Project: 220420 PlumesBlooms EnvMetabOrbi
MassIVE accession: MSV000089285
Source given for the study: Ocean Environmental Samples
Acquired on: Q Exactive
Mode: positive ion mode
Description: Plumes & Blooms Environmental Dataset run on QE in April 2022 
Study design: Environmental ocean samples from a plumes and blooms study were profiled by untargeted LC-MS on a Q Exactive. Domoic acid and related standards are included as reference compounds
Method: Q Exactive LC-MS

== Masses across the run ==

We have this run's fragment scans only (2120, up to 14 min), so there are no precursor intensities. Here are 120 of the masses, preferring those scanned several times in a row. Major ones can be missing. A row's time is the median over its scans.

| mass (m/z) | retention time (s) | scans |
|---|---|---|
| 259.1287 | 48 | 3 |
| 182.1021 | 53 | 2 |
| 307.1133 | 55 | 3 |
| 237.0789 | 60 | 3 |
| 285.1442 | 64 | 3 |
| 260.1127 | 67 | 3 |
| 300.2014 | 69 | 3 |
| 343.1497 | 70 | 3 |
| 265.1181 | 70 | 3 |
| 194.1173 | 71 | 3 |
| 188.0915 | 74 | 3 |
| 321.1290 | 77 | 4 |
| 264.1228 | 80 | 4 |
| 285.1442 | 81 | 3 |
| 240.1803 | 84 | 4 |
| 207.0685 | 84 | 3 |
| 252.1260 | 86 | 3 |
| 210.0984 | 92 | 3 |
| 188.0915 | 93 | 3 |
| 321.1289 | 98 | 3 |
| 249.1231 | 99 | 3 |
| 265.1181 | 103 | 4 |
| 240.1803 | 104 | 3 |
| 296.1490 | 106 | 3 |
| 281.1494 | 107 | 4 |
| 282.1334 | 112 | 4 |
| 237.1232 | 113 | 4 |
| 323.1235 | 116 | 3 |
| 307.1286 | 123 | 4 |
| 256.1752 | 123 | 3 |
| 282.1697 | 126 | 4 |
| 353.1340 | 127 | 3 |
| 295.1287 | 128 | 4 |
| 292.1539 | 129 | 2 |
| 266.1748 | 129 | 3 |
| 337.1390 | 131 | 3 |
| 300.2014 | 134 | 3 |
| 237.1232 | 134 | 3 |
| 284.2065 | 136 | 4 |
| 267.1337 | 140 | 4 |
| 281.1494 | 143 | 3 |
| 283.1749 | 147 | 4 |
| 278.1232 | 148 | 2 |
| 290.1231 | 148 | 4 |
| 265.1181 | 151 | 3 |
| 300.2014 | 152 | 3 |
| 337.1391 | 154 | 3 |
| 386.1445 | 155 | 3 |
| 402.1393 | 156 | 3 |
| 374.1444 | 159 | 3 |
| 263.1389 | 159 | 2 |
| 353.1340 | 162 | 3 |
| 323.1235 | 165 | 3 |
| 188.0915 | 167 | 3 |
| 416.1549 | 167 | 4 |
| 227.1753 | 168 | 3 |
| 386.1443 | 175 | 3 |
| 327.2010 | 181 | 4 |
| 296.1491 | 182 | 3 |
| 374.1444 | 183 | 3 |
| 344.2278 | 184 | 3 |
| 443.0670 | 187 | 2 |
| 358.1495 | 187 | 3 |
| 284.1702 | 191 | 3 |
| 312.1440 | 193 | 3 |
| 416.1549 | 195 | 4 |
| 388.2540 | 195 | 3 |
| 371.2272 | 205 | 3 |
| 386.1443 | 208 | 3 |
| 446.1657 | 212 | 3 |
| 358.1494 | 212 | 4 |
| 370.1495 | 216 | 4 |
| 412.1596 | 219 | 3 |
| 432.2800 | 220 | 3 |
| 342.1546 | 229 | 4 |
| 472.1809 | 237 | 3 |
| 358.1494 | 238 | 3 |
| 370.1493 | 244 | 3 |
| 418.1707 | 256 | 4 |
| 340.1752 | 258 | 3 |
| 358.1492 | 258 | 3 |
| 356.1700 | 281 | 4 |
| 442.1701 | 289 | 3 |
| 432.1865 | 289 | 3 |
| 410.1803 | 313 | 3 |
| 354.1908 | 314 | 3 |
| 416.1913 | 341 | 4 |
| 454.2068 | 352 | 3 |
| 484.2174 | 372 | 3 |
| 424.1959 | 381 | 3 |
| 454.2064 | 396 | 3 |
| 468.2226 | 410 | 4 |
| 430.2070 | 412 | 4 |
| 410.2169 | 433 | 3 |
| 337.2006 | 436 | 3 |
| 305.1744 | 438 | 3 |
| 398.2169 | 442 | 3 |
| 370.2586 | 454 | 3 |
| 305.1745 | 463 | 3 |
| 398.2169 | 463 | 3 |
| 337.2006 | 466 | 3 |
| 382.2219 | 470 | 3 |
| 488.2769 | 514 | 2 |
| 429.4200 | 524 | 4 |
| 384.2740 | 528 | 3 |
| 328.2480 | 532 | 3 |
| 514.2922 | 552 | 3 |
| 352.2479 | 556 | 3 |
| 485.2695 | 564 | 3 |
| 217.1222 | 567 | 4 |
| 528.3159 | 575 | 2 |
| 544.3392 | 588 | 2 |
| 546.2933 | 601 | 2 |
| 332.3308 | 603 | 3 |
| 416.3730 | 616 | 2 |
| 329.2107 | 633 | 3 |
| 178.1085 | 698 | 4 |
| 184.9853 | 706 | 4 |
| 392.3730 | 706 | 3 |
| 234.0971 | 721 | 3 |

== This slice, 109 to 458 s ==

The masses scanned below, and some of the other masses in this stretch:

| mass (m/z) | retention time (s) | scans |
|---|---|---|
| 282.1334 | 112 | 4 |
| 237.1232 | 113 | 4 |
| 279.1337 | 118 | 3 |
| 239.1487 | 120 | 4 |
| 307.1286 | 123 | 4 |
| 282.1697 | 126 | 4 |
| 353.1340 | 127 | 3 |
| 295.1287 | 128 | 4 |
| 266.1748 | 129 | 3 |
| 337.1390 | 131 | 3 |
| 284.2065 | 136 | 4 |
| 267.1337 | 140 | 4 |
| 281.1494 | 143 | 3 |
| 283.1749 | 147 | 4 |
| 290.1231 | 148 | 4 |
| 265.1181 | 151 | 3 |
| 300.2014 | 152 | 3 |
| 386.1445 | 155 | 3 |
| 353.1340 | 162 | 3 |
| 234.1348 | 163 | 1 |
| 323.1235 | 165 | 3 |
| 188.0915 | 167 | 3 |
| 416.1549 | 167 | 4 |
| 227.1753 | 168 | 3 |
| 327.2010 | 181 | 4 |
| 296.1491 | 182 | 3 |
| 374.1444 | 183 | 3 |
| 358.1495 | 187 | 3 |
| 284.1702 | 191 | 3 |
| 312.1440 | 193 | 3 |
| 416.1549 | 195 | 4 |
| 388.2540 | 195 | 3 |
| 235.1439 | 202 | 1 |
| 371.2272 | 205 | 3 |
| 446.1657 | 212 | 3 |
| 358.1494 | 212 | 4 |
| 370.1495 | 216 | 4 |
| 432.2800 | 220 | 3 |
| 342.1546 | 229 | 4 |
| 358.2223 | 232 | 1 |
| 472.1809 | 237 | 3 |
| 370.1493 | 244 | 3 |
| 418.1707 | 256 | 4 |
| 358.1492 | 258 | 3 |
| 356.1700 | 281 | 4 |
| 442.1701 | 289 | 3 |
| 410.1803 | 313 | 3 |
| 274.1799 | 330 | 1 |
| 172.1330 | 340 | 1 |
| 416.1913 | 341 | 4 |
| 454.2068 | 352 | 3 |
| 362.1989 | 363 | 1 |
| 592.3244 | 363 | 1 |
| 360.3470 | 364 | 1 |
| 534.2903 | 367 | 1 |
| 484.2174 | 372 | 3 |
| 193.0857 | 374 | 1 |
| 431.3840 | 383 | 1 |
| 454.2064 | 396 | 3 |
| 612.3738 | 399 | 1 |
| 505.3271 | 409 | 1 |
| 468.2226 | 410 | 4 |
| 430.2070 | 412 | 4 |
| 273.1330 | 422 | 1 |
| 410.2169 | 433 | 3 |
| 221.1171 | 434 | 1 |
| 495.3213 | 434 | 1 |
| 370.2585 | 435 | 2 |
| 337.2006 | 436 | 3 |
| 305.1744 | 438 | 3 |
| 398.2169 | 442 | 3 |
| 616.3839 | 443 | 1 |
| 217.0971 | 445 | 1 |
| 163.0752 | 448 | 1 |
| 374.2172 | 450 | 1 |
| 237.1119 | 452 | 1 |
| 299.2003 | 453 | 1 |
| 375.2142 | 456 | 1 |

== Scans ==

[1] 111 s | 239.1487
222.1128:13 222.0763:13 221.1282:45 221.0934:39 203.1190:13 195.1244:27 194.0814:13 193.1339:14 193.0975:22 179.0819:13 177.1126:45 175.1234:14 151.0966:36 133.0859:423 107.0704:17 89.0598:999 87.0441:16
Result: [M+H]+ of C10H22O6, probably pentaethylene glycol, OCCOCCOCCOCCOCCO. Likely class: Organooxygen compounds.
Chance of each structure for C10H22O6 [M+H]+: pentaethylene glycol, OCCOCCOCCOCCOCCO (84%); other (16%)
Annotated peaks: 89.0598 C4H9O2+ (*CCOCCO); 133.0859 C6H13O3+ (*CCOCCOCCO); 177.1126 C8H17O4+ (*CCOCCOCCOCCO)

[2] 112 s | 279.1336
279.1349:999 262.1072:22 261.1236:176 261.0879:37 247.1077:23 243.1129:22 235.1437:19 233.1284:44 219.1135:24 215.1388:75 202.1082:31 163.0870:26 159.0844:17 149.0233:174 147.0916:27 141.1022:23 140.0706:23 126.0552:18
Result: Composition C14H19N2O4+; not identified further.
Annotated peaks: 126.0552 C6H8NO2+; 140.0706 C7H10NO2+; 141.1022 C7H13N2O+; 147.0916 C9H11N2+; 149.0233 C8H5O3+; 163.0870 C9H11N2O+; 202.1082 C9H16NO4+ loss of C5H3N; 219.1135 C12H15N2O2+ loss of C2H4O2; 233.1284 C13H17N2O2+ loss of CH2O2; 235.1437 C13H19N2O2+ loss of CO2; 243.1129 C14H15N2O2+ loss of 2 H2O; 247.1077 C13H15N2O3+ loss of CH4O; 261.1236 C14H17N2O3+ loss of H2O; 262.1072 C14H16NO4+ loss of NH3; 279.1349 C14H19N2O4+ precursor

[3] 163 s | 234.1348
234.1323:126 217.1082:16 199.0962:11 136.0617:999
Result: Ion C11H16N5O+, likely [M+H]+ of C11H15N5O; structure open.
Chance of each structure for C11H15N5O [M+H]+: [(1R,3S)-3-(6-aminopurin-9-yl)cyclopentyl]methanol, Nc1ncnc2c1ncn2C1CCC(CO)C1 (18%); other (82%)
Annotated peaks: 136.0617 C5H6N5+ loss of C6H10O; 234.1323 C11H16N5O+ precursor

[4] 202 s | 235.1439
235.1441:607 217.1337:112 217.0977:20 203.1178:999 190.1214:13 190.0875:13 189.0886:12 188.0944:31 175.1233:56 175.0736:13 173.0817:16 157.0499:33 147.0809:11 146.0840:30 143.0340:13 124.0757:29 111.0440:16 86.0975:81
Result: Ion C13H19N2O2+, likely [M+H]+ of C13H18N2O2; structure open.
Annotated peaks: 175.1233 C11H15N2+ loss of C2H4O2; 203.1178 C12H15N2O+ loss of CH4O; 217.1337 C13H17N2O+ loss of H2O; 235.1441 C13H19N2O2+ precursor

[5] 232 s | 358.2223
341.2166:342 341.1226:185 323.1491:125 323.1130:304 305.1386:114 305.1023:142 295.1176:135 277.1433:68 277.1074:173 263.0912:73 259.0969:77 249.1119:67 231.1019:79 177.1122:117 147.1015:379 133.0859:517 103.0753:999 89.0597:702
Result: Low-mass fragments fit 147.1015 C7H15O3+, 133.0859 C6H13O3+, 103.0753 C5H11O2+, 89.0597 C4H9O2+. Ranked ion formulas (unconfirmed): C18H32NO6+ 0.27.

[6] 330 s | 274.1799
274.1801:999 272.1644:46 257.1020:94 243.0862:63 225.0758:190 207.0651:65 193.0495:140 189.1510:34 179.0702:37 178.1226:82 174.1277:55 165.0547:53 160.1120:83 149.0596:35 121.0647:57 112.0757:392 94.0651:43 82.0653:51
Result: Composition C17H24NO2+; not identified further.
Annotated peaks: 82.0653 C5H8N+; 94.0651 C6H8N+; 112.0757 C6H10NO+; 121.0647 C8H9O+; 149.0596 C9H9O2+; 160.1120 C11H14N+; 174.1277 C12H16N+; 178.1226 C11H16NO+ loss of C6H8O; 274.1801 C17H24NO2+ precursor

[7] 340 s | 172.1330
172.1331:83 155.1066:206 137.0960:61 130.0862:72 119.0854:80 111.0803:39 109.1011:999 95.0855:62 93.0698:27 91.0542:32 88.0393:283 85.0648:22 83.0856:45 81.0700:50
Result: Composition C9H18NO2+; not identified further.
Annotated peaks: 81.0700 C6H9+ loss of C3H9NO2; 83.0856 C6H11+ loss of C3H7NO2; 95.0855 C7H11+ loss of C2H7NO2; 109.1011 C8H13+ loss of CH5NO2; 119.0854 C9H11+ loss of 2 H2O + NH3; 137.0960 C9H13O+ loss of H2O + NH3; 155.1066 C9H15O2+ loss of NH3; 172.1331 C9H18NO2+ precursor

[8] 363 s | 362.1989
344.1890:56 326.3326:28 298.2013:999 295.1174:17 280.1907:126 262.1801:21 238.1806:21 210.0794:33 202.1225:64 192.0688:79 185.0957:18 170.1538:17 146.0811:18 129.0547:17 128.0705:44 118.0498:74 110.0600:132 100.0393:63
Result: Formula only (level 4): C17H31NO5S, [M+H]+.
Annotated peaks: 100.0393 C4H6NO2+; 110.0600 C6H8NO+; 118.0498 C4H8NO3+; 128.0705 C6H10NO2+; 192.0688 C7H14NO3S+; 280.1907 C16H26NO3+; 298.2013 C16H28NO4+ loss of CH4OS; 344.1890 C17H30NO4S+ loss of H2O

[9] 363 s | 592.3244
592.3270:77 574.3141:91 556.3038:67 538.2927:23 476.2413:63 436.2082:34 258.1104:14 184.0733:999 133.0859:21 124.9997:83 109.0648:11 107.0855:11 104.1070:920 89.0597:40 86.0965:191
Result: Ranked ion formulas (unconfirmed): C28H51NO10P+ 0.70; C33H47NNaO7+ 0.24. If right, neutral C28H50NO10P, [M+H]+. Under C28H51NO10P+: peaks explained: 574.3141 C28H49NO9P+, 556.3038 C28H47NO8P+, 476.2413 C22H39NO8P+, 184.0733 C5H15NO4P+, 124.9997 C2H6O4P+, 104.1070 C5H14NO+, 89.0597 C4H9O2+, 86.0965 C5H12N+.

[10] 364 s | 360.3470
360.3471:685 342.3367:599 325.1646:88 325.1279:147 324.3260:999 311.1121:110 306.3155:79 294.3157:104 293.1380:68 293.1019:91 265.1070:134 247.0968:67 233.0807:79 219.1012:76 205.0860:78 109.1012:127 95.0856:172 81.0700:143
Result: Ion C21H46NO3+, likely [M+H]+ of C21H45NO3; structure open.
Annotated peaks: 81.0700 C6H9+; 95.0856 C7H11+; 109.1012 C8H13+; 294.3157 C20H40N+; 306.3155 C21H40N+ loss of 3 H2O; 324.3260 C21H42NO+ loss of 2 H2O; 342.3367 C21H44NO2+ loss of H2O; 360.3471 C21H46NO3+ precursor

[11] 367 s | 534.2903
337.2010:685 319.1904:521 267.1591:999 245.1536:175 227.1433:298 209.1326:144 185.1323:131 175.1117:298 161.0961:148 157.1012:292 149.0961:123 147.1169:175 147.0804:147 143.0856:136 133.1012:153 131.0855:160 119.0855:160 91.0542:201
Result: Ion C25H44NO11+, likely [M+NH4]+ of C25H40O11; structure open.
Annotated peaks: 91.0542 C7H7+; 119.0855 C9H11+; 131.0855 C10H11+; 133.1012 C10H13+; 143.0856 C11H11+; 147.0804 C10H11O+; 147.1169 C11H15+; 149.0961 C10H13O+; 157.1012 C12H13+; 161.0961 C11H13O+; 175.1117 C12H15O+; 185.1323 C14H17+; 209.1326 C16H17+; 227.1433 C16H19O+; 245.1536 C16H21O2+; 267.1591 C15H23O4+; 337.2010 C19H29O5+

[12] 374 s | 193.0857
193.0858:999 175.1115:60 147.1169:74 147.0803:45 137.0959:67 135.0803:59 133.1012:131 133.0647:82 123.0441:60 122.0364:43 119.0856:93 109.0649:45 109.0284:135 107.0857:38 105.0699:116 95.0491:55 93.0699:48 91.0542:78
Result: Composition C11H13O3+; not identified further.
Annotated peaks: 91.0542 C7H7+; 93.0699 C7H9+; 95.0491 C6H7O+ loss of C5H6O2; 105.0699 C8H9+ loss of C3H4O3; 107.0857 C8H11+ loss of C3H2O3; 109.0284 C6H5O2+ loss of C5H8O; 109.0649 C7H9O+ loss of C4H4O2; 119.0856 C9H11+ loss of C2H2O3; 122.0364 C7H6O2+•; 123.0441 C7H7O2+ loss of C4H6O; 133.0647 C9H9O+ loss of C2H4O2; 135.0803 C9H11O+ loss of C2H2O2; 137.0959 C9H13O+ loss of C2O2; 147.0803 C10H11O+ loss of CH2O2; 193.0858 C11H13O3+ precursor

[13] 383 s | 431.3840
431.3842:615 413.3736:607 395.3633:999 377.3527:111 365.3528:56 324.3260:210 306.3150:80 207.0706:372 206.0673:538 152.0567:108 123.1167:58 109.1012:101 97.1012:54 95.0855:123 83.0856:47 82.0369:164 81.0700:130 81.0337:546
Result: Ion C24H51N2O4+, likely [M+H]+ of C24H50N2O4; structure open.
Annotated peaks: 81.0337 C5H5O+; 81.0700 C6H9+; 83.0856 C6H11+; 95.0855 C7H11+; 97.1012 C7H13+; 109.1012 C8H13+; 123.1167 C9H15+; 306.3150 C21H40N+; 324.3260 C21H42NO+; 365.3528 C23H45N2O+; 377.3527 C24H45N2O+ loss of 3 H2O; 395.3633 C24H47N2O2+ loss of 2 H2O; 413.3736 C24H49N2O3+ loss of H2O; 431.3842 C24H51N2O4+ precursor

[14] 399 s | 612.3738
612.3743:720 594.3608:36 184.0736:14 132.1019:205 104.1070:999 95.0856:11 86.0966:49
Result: Ranked ion formulas (unconfirmed): C32H54NO10+ 0.84. Under C32H54NO10+: peaks explained: 132.1019 C6H14NO2+, 104.1070 C5H14NO+, 86.0966 C5H12N+.

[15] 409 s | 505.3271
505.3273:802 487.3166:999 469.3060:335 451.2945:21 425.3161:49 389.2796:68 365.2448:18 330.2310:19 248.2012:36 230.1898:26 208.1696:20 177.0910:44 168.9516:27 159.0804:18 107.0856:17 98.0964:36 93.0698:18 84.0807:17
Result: Composition C28H45N2O6+; not identified further.
Annotated peaks: 177.0910 C11H13O2+; 389.2796 C23H37N2O3+; 425.3161 C27H41N2O2+ loss of CH4O4; 469.3060 C28H41N2O4+ loss of 2 H2O; 487.3166 C28H43N2O5+ loss of H2O; 505.3273 C28H45N2O6+ precursor

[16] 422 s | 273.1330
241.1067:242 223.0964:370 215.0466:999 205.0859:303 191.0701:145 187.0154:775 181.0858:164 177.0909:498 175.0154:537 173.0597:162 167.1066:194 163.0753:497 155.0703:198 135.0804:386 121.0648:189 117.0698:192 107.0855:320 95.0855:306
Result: Tentative composition C13H21O6+.
Annotated peaks: 95.0855 C7H11+; 107.0855 C8H11+; 117.0698 C9H9+; 121.0648 C8H9O+; 135.0804 C9H11O+; 155.0703 C8H11O3+; 163.0753 C10H11O2+; 167.1066 C10H15O2+; 173.0597 C11H9O2+; 177.0909 C11H13O2+; 181.0858 C10H13O3+ loss of C3H8O3; 191.0701 C11H11O3+; 205.0859 C12H13O3+; 223.0964 C12H15O4+; 241.1067 C12H17O5+ loss of CH4O

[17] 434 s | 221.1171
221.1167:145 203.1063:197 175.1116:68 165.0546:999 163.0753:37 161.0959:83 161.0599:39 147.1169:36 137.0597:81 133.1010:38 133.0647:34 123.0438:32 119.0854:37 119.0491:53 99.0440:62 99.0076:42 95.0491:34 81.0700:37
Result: Level 3: related to the [M+H]+ ion of 1-[3-hydroxy-2-(2-hydroxypropan-2-yl)-2,3-dihydro-1-benzofuran-5-yl]ethanone, CC(=O)c1ccc2c(c1)C(O)C(C(C)(C)O)O2, with -O (-15.9949 Da). Likely C13H16O3, observed as [M+H]+. The formula is firmer than the structure.
Annotated peaks: 95.0491 C6H7O+; 119.0491 C8H7O+; 123.0438 C7H7O2+ loss of C6H10O; 133.0647 C9H9O+ loss of C4H8O2; 133.1010 C10H13+ loss of C3H4O3; 137.0597 C8H9O2+ loss of C5H8O; 161.0599 C10H9O2+ loss of C3H8O; 161.0959 C11H13O+ loss of C2H4O2; 163.0753 C10H11O2+ loss of C3H6O; 165.0546 C9H9O3+ loss of C4H8; 175.1116 C12H15O+ loss of CH2O2; 203.1063 C13H15O2+ loss of H2O; 221.1167 C13H17O3+ precursor

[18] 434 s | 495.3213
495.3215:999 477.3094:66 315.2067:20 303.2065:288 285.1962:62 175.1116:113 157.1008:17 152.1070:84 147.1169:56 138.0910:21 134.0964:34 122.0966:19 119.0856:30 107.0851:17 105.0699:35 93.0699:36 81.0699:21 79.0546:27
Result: Composition C30H43N2O4+; not identified further.
Annotated peaks: 79.0546 C6H7+; 81.0699 C6H9+; 93.0699 C7H9+; 105.0699 C8H9+; 107.0851 C8H11+; 119.0856 C9H11+; 122.0966 C8H12N+; 134.0964 C9H12N+; 138.0910 C8H12NO+; 147.1169 C11H15+; 152.1070 C9H14NO+; 157.1008 C12H13+; 175.1116 C12H15O+; 285.1962 C18H25N2O+; 303.2065 C18H27N2O2+; 315.2067 C19H27N2O2+; 495.3215 C30H43N2O4+ precursor

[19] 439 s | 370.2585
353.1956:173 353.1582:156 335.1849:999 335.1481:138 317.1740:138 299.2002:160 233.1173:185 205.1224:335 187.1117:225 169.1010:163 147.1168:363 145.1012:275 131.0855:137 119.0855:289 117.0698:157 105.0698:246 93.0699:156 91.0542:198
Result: Ion C20H36NO5+, likely [M+NH4]+ of C20H32O5; structure open.
Chance of each structure for C20H32O5 [M+NH4]+: PGF3alpha (LMFA03010138), CCC=CCC(O)C=CC1C(O)CC(O)C1CC=CCCCC(=O)O (11%); other (89%)
Annotated peaks: 91.0542 C7H7+; 93.0699 C7H9+; 105.0698 C8H9+; 117.0698 C9H9+; 119.0855 C9H11+; 131.0855 C10H11+; 145.1012 C11H13+; 147.1168 C11H15+; 169.1010 C13H13+; 187.1117 C13H15O+; 299.2002 C20H27O2+

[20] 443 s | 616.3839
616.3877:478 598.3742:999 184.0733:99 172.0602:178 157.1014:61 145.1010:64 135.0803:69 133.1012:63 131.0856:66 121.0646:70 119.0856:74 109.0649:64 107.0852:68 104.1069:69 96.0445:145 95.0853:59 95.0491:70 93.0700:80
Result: Composition C35H54NO8+; not identified further.
Annotated peaks: 93.0700 C7H9+; 95.0491 C6H7O+; 95.0853 C7H11+; 96.0445 C5H6NO+; 104.1069 C5H14NO+; 107.0852 C8H11+; 109.0649 C7H9O+; 119.0856 C9H11+; 121.0646 C8H9O+; 131.0856 C10H11+; 133.1012 C10H13+; 135.0803 C9H11O+; 145.1010 C11H13+; 157.1014 C12H13+; 172.0602 C7H10NO4+; 598.3742 C35H52NO7+ loss of H2O; 616.3877 C35H54NO8+ precursor

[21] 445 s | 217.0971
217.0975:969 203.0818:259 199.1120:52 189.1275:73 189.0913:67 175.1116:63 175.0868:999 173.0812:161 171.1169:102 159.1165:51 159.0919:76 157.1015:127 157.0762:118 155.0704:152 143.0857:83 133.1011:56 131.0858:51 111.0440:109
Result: Ion C12H13N2O2+, likely [M+H]+ of C12H12N2O2; structure open.
Annotated peaks: 111.0440 C6H7O2+; 131.0858 C10H11+ loss of C2H2N2O2; 133.1011 C10H13+ loss of C2N2O2; 143.0857 C11H11+ loss of CH2N2O2; 157.0762 C10H9N2+ loss of C2H4O2; 159.0919 C10H11N2+ loss of C2H2O2; 175.0868 C10H11N2O+ loss of C2H2O; 203.0818 C11H11N2O2+ loss of CH2; 217.0975 C12H13N2O2+ precursor

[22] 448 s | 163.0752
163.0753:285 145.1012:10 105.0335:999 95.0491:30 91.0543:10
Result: Ion C10H11O2+, likely [M+H]+ of C10H10O2; structure open.
Chance of each structure for C10H10O2 [M+H]+: Allyl benzoate, C=CCOC(=O)c1ccccc1 (27%); Benzoylacetone, CC(=O)CC(=O)c1ccccc1 (27%); 1-(7-methoxycyclohepta-1,3,4,6-tetraen-1-yl)ethanone, COC1=CC=C=CC=C1C(C)=O (9%); other (37%)
Annotated peaks: 105.0335 C7H5O+ loss of C3H6O; 163.0753 C10H11O2+ precursor

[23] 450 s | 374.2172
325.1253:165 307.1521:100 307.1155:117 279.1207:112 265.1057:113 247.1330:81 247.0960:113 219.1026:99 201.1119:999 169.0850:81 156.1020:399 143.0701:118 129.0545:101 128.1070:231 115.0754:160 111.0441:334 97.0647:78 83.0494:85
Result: Tentative composition C18H32NO7+.
Annotated peaks: 83.0494 C5H7O+; 97.0647 C6H9O+; 111.0441 C6H7O2+; 115.0754 C6H11O2+; 128.1070 C7H14NO+; 129.0545 C6H9O3+; 143.0701 C7H11O3+; 156.1020 C8H14NO2+; 169.0850 C9H13O3+; 201.1119 C10H17O4+; 247.1330 C15H19O3+

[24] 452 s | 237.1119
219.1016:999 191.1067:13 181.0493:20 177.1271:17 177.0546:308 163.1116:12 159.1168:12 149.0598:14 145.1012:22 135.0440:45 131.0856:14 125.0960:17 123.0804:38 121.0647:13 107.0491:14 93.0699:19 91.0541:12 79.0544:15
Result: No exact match. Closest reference: 5-(3,4-Dihydroxybenzyl)-4,5-dihydrofuran-2(3H)-one, O=C1CCC(Cc2ccc(O)c(O)c2)O1 ([M+H]+ 209.0808), shifted by +28.0313 (+C2H4). Likely C13H16O4, observed as [M+H]+. Treat the relationship as a lead only.
Annotated peaks: 107.0491 C7H7O+; 121.0647 C8H9O+; 131.0856 C10H11+; 149.0598 C9H9O2+ loss of C4H8O2; 163.1116 C11H15O+ loss of C2H2O3; 177.0546 C10H9O3+ loss of C3H8O; 191.1067 C12H15O2+ loss of CH2O2; 219.1016 C13H15O3+ loss of H2O

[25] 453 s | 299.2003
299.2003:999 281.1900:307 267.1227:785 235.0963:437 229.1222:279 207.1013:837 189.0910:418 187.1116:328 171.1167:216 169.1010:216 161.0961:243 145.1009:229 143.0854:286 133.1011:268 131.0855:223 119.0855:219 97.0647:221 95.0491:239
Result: Composition C20H27O2+; not identified further.
Annotated peaks: 95.0491 C6H7O+; 97.0647 C6H9O+; 119.0855 C9H11+; 131.0855 C10H11+; 133.1011 C10H13+; 143.0854 C11H11+; 145.1009 C11H13+; 161.0961 C11H13O+; 169.1010 C13H13+; 171.1167 C13H15+; 187.1116 C13H15O+; 189.0910 C12H13O2+; 229.1222 C15H17O2+ loss of C5H10; 281.1900 C20H25O+ loss of H2O; 299.2003 C20H27O2+ precursor

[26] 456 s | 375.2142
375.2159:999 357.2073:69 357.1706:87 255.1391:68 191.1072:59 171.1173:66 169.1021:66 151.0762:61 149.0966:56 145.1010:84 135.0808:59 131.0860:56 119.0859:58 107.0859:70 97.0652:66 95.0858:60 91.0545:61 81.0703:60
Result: Ion C20H32NaO5+, likely [M+Na]+ of C20H32O5; structure open.
Annotated peaks: 81.0703 C6H9+; 91.0545 C7H7+; 95.0858 C7H11+; 97.0652 C6H9O+; 107.0859 C8H11+; 119.0859 C9H11+; 131.0860 C10H11+; 135.0808 C9H11O+; 145.1010 C11H13+; 149.0966 C10H13O+; 151.0762 C9H11O2+; 169.1021 C13H13+; 171.1173 C13H15+; 191.1072 C12H15O2+; 375.2159 C20H32NaO5+ precursor

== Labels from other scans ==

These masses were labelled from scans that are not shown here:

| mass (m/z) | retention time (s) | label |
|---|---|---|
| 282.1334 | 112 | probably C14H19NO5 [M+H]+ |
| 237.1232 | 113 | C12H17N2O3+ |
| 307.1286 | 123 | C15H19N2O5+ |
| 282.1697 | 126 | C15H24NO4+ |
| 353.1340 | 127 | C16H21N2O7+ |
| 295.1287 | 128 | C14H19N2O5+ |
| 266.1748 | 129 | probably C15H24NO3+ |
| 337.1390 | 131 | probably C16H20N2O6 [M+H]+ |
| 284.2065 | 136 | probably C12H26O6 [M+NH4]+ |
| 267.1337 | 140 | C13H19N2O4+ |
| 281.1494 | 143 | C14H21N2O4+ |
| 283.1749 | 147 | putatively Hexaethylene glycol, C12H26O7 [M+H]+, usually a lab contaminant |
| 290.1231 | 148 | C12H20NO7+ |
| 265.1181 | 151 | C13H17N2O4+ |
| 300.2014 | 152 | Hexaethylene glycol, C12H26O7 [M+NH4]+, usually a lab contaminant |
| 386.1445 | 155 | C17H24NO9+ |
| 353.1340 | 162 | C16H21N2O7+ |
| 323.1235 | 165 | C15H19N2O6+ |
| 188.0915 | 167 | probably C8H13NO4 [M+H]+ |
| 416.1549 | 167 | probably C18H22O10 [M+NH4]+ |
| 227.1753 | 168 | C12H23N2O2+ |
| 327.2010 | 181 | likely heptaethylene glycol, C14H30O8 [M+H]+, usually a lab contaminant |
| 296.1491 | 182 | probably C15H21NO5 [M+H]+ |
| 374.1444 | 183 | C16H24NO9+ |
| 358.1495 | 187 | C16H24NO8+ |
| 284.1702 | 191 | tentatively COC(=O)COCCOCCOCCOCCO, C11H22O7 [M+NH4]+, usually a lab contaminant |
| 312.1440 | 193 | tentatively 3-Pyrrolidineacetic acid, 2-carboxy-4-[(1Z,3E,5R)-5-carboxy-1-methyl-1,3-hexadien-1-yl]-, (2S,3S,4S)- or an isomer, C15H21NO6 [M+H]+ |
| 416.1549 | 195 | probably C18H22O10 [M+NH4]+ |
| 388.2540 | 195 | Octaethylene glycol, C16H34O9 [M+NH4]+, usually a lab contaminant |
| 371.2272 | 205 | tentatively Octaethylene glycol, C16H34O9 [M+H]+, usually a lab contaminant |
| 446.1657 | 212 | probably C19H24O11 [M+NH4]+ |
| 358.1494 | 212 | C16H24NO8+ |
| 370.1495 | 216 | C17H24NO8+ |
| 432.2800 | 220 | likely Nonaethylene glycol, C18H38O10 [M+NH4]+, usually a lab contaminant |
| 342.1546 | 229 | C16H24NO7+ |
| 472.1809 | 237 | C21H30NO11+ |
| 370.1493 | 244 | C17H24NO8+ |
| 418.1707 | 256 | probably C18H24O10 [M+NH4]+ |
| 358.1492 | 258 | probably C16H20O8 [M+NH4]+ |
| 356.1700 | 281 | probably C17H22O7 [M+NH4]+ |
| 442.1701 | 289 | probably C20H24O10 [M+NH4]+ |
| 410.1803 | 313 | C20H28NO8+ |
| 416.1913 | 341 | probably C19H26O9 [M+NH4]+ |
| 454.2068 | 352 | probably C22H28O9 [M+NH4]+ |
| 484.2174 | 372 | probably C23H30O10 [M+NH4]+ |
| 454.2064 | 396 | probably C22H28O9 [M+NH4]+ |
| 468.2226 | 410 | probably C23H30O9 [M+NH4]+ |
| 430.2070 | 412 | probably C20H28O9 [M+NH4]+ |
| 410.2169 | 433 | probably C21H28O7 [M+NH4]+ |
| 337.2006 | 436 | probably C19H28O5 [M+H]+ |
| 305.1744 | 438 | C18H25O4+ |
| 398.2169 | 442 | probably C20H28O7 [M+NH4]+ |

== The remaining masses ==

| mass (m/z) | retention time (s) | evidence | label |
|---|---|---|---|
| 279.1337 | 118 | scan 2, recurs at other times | C14H19N2O4+ (perhaps background, or a peak's tail) |
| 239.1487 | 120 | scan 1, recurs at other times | likely pentaethylene glycol, C10H22O6 [M+H]+, usually a lab contaminant (perhaps background, or a peak's tail) |
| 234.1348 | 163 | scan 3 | probably C11H15N5O [M+H]+ |
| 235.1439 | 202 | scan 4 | probably C13H18N2O2 [M+H]+ |
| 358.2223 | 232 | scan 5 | unknown |
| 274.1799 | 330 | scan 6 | C17H24NO2+ |
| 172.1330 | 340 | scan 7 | C9H18NO2+ |
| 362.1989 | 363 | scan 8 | probably C17H31NO5S [M+H]+ |
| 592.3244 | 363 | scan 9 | unknown |
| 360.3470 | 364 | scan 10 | probably C21H45NO3 [M+H]+ |
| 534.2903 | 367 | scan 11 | probably C25H40O11 [M+NH4]+ |
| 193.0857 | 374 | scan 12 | C11H13O3+ |
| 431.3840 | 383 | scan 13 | probably C24H50N2O4 [M+H]+ |
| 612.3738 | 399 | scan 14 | unknown |
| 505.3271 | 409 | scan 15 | C28H45N2O6+ |
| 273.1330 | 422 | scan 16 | tentatively C13H21O6+ |
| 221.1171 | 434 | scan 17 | probably C13H16O3 [M+H]+ |
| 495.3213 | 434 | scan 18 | C30H43N2O4+ |
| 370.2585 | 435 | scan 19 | probably C20H32O5 [M+NH4]+ |
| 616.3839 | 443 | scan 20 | C35H54NO8+ |
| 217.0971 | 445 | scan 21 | probably C12H12N2O2 [M+H]+ |
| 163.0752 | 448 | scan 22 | probably C10H10O2 [M+H]+ |
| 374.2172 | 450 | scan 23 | tentatively C18H32NO7+ |
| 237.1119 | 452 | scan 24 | probably C13H16O4 [M+H]+ |
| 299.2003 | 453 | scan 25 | C20H27O2+ |
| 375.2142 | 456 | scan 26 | probably C20H32O5 [M+Na]+ |